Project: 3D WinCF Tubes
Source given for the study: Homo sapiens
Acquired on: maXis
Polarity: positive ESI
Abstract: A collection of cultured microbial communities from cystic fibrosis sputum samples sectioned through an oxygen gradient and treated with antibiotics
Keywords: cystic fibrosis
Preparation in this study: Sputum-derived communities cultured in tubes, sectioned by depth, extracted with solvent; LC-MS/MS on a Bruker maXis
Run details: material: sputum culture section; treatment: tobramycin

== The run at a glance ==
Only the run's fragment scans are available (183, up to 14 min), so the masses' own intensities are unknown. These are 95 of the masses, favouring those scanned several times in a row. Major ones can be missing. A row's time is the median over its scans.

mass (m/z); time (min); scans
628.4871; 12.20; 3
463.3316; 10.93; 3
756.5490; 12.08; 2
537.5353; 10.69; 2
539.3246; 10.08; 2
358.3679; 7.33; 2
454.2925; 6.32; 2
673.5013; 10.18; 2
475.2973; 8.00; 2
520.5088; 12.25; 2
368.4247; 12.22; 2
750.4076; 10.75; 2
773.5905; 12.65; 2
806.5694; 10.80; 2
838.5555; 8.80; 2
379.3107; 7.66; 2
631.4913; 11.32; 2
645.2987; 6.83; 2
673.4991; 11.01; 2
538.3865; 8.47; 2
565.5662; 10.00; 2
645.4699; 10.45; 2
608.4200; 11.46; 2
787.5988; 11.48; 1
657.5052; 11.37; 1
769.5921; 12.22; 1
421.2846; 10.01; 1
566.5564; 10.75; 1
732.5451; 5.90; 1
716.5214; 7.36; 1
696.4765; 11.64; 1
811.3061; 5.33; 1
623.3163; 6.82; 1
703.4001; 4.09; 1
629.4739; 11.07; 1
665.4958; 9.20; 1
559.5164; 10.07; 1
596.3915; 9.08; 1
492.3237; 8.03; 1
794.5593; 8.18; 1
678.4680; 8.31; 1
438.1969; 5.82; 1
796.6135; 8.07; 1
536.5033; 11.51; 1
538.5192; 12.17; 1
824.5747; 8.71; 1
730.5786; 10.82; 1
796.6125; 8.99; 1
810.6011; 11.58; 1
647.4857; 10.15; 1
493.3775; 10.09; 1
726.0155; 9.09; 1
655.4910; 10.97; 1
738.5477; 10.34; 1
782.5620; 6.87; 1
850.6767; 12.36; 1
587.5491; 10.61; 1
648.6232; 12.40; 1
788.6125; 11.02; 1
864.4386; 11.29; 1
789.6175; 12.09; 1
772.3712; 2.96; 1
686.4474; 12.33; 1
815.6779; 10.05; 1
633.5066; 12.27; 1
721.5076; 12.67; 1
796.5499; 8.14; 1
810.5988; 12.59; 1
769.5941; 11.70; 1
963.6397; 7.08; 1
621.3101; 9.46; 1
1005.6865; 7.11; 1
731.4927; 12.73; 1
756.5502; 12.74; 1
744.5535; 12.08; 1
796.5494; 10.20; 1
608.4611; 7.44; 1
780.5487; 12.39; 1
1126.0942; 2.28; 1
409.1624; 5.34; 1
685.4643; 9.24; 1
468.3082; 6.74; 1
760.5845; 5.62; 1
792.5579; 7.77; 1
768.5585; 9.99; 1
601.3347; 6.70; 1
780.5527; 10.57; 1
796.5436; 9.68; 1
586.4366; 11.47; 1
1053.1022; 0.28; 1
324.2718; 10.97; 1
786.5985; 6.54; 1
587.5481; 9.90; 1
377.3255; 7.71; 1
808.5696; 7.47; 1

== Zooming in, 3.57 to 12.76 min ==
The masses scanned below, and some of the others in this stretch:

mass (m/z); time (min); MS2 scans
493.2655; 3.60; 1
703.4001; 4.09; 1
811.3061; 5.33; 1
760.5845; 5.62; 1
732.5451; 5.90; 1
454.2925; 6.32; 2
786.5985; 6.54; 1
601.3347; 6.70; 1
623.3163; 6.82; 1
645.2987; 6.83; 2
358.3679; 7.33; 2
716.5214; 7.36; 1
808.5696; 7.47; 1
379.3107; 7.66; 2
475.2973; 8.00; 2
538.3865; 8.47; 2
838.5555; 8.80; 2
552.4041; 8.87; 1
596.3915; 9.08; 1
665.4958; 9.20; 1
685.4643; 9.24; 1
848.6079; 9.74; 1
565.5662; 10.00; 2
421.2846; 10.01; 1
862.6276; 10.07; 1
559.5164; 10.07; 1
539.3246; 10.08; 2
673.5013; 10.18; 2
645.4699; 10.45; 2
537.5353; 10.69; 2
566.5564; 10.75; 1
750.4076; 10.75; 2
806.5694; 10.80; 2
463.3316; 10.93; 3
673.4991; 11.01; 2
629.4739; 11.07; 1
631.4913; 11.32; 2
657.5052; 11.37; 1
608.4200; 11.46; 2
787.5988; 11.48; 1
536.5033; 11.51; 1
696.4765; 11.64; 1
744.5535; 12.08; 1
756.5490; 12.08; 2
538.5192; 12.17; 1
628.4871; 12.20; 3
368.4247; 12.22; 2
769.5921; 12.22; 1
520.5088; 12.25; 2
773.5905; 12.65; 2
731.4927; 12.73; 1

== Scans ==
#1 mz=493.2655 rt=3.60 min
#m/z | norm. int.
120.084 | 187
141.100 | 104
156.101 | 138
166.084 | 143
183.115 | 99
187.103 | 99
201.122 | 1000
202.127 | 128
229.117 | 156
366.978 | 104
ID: C24H37N4O7+; most likely C24H36N4O7 as [M+H]+. No structure assigned.
Possible structures for C24H36N4O7 [M+H]+ (probability): 0.08 CC(C)C(NC(=O)C(N)CCC(=O)O)C(=O)NC(C(=O)NC(Cc1ccccc1)C(=O)O)C(C)C (in silico); 0.07 Asp-Leu-Phe-Val, CC(C)CC(NC(=O)C(N)CC(=O)O)C(=O)NC(Cc1ccccc1)C(=O)NC(C(=O)O)C(C)C; 0.03 CCC(C)C(NC(=O)C(N)CC(=O)O)C(=O)NC(C(=O)NC(Cc1ccccc1)C(=O)O)C(C)C (in silico); 0.82 not listed
Assigned peaks: 141.100 C7H13N2O+; 156.101 C8H14NO2+; 183.115 C14H15+; 201.122 C9H17N2O3+; 229.117 C10H17N2O4+

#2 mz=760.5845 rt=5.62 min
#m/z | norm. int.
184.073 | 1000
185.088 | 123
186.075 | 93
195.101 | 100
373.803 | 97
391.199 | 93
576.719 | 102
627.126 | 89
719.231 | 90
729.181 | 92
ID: phosphatidylcholine; PC 34:1; C42H82NO8P; [M+H]+. Sum composition; the individual chains are not resolved.
Assigned peaks: 195.101 C11H15O3+

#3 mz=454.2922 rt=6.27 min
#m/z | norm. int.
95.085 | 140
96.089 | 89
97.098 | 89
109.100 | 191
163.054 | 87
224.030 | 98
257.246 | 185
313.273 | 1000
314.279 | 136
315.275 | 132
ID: Level 3: LPE 16:0 | C21H44NO7P | [M+H]+. Branching and the place of the chain on the backbone are not determined.
Assigned peaks: 95.085 C7H11+; 109.100 C8H13+; 163.054 C13H7+; 224.030 C6H11NO6P+; 257.246 C16H33O2+; 313.273 C19H37O3+

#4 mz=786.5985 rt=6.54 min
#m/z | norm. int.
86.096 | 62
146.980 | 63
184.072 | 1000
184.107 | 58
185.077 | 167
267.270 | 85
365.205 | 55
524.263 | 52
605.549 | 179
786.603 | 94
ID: Ion formula C44H85NO8P+; adduct and structure open. Likely class: Glycerophospholipids.
Assigned peaks: 86.096 C5H12N+; 365.205 C17H34O6P+; 605.549 C39H73O4+; 786.603 C44H85NO8P+ (precursor)

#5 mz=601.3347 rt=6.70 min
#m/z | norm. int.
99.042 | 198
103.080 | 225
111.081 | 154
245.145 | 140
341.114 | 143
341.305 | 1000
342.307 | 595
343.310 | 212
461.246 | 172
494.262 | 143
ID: Tentatively the lipid LPI 18:0 (C27H53O12P, [M+H]+).

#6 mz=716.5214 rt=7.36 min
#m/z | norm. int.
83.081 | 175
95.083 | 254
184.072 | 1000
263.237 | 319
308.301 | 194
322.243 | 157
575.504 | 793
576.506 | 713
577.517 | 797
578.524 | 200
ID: Ion formula C39H75NO8P+; adduct and structure open. Likely class: Glycerophospholipids.
Assigned peaks: 263.237 C18H31O+; 575.504 C37H67O4+; 576.506 C33H71NO4P+; 577.517 C37H69O4+

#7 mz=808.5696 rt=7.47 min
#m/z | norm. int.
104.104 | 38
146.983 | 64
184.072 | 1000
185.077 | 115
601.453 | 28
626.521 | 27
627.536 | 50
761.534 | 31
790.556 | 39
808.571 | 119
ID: C42H83NO11P+; most likely C42H82NO11P as [M+H]+. No structure assigned. Likely class: Glycerophospholipids.
Possible structures (probability): 0.40 CCCCCCCCCCCCCCCC(=O)OCC(COP(=O)([O-])OCC[N+](C)(C)C)OC(=O)CCCCCCCC1OOC(CCCCCCCC)O1 as [M+H]+; 0.09 CCCCCCCCCCCCCCCC(=O)OCC(COP(=O)(O)OCC[N+](C)(C)C)OC(=O)CCCCCCCC1OOOC1CCCCCCCC as [M]+; 0.51 not listed
Assigned peaks: 146.983 C4H4O4P+; 627.536 C41H71O4+; 808.571 C42H83NO11P+ (precursor)

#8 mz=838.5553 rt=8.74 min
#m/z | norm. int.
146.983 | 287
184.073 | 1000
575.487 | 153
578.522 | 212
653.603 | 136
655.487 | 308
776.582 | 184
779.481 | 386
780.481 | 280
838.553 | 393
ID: Ion formula probably C46H81NO10P+.
Assigned peaks: 146.983 C4H4O4P+; 575.487 C33H67O7+; 578.522 C33H73NO4P+; 779.481 C43H72O10P+; 780.481 C42H71NO10P+; 838.553 C46H81NO10P+ (precursor)

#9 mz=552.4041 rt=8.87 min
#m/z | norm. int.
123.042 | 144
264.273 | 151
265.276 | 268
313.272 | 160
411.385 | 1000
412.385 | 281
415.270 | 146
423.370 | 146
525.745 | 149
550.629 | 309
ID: [M+H]+ of LPE 23:0, C28H58NO7P (rule-based lipid annotation).
Assigned peaks: 313.272 C19H37O3+; 411.385 C26H51O3+

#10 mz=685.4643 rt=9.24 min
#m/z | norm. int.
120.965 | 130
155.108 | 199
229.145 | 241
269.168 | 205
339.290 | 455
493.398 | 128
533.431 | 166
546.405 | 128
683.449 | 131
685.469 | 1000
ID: Unassigned.

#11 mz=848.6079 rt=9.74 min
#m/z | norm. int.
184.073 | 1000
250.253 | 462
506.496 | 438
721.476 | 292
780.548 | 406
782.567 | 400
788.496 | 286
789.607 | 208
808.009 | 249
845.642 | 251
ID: Mass differences fit C5H8 to 780.548.

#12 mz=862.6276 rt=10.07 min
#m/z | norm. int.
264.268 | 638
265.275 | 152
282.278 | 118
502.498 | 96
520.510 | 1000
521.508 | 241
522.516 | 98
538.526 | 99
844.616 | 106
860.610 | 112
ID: C46H87NO13, [M+H]+: Hex2Cer 18:1;O2/16:0 or an isomer (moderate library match). (dihexosylceramide).
Assigned peaks: 264.268 C18H34N+; 282.278 C18H36NO+; 502.498 C34H64NO+; 520.510 C34H66NO2+; 844.616 C46H86NO12+

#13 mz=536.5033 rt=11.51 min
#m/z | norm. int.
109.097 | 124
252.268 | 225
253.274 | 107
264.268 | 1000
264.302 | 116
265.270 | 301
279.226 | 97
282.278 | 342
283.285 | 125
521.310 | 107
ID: Lipid: Cer 18:1;O2/16:1 (C34H65NO3, [M+H]+). Double-bond positions are not determined.
Assigned peaks: 252.268 C17H34N+; 264.268 C18H34N+; 282.278 C18H36NO+

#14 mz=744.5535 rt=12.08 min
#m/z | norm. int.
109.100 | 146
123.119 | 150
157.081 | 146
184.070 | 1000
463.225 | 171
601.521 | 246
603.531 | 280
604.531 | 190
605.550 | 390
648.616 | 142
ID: Ion formula probably C41H79NO8P+. This scan alone may not settle the call.

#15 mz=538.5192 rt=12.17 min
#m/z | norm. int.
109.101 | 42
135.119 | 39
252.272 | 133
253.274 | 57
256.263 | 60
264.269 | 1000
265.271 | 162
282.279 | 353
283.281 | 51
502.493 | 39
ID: The fragments point to ceramide: Cer 18:1;O2/16:0, C34H67NO3, [M+H]+. Double-bond positions are not determined.
Assigned peaks: 109.101 C8H13+; 256.263 C16H34NO+; 264.269 C18H34N+; 282.279 C18H36NO+

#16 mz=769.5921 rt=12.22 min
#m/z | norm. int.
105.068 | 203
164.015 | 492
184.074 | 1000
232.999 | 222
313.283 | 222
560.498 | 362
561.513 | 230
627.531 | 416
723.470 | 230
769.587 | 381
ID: No confident match or formula.

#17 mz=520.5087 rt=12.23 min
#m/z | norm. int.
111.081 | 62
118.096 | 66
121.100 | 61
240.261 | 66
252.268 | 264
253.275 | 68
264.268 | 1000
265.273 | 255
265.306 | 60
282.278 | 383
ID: Appears at about the same time as scan 15, and the two masses fit one molecule, C34H67NO3, as [M+H]+ there and [M+H-H2O]+ here. ceramide; Cer 18:1;O2/16:0; C34H67NO3; [M+H-H2O]+. Double-bond positions are not determined.
Assigned peaks: 111.081 C7H11O+; 121.100 C9H13+; 252.268 C17H34N+; 264.268 C18H34N+; 282.278 C18H36NO+

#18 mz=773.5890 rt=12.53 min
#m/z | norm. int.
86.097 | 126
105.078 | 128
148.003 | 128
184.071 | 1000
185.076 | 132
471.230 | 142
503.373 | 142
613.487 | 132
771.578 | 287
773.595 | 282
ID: Low-mass fragments fit 86.097 C5H12N+.

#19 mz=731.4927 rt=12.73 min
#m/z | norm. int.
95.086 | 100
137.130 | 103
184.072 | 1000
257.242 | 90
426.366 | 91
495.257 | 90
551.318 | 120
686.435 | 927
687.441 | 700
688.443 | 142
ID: Mass differences fit C2H7N to 686.435. Low-mass fragments fit 95.086 C7H11+.

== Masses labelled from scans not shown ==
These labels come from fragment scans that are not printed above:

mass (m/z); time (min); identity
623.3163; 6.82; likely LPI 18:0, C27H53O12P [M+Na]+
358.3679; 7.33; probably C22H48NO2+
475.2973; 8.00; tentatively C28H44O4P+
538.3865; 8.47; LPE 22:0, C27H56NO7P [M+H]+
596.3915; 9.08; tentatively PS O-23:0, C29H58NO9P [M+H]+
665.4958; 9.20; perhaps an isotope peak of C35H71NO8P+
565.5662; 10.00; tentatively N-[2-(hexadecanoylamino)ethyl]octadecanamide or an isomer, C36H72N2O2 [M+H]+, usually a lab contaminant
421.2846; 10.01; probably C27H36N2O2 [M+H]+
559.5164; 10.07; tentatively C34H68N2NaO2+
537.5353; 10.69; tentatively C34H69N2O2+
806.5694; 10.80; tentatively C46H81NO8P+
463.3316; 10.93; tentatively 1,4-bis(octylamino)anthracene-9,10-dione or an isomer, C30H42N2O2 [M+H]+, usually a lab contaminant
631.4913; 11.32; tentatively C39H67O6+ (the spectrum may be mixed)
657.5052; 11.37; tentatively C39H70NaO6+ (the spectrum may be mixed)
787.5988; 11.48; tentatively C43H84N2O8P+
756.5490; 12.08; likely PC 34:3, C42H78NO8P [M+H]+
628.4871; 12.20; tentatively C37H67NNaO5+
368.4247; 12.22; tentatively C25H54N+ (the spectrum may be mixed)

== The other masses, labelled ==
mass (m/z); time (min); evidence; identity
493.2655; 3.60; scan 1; probably C24H36N4O7 [M+H]+
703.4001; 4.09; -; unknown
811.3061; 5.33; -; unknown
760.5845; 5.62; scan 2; PC 34:1, C42H82NO8P [M+H]+
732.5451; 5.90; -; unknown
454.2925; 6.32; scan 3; LPE 16:0, C21H44NO7P [M+H]+
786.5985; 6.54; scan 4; C44H85NO8P+
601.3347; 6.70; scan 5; tentatively LPI 18:0, C27H53O12P [M+H]+
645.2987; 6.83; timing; probably [M+2Na-H]+ of the molecule that gives 623.3163 (likely LPI 18:0)
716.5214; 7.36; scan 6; C39H75NO8P+
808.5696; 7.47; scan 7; probably C42H82NO11P [M+H]+
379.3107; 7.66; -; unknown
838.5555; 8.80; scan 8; tentatively C46H81NO10P+
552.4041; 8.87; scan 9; LPE 23:0, C28H58NO7P [M+H]+
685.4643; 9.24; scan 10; unknown
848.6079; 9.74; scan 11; unknown
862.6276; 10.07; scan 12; tentatively Hex2Cer 18:1;O2/16:0 or an isomer, C46H87NO13 [M+H]+
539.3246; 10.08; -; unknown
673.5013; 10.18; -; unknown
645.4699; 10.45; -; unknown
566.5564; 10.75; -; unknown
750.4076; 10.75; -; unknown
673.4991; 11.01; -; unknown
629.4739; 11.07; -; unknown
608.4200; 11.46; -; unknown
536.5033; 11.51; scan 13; Cer 18:1;O2/16:1, C34H65NO3 [M+H]+
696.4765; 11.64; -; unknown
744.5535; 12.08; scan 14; tentatively C41H79NO8P+
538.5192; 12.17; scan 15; Cer 18:1;O2/16:0, C34H67NO3 [M+H]+
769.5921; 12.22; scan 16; unknown
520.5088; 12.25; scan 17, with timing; probably [M+H-H2O]+ of the molecule that gives 538.5192 (Cer 18:1;O2/16:0)
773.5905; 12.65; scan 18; unknown
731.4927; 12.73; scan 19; unknown

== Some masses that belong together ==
- At 6.82 min, 2 masses probably come from one molecule, likely LPI 18:0 (C27H53O12P): 623.3163 [M+Na]+ and 645.2987 [M+2Na-H]+.
- At 12.17 min, 2 masses probably come from one molecule, Cer 18:1;O2/16:0 (C34H67NO3): 538.5192 [M+H]+ and 520.5088 [M+H-H2O]+.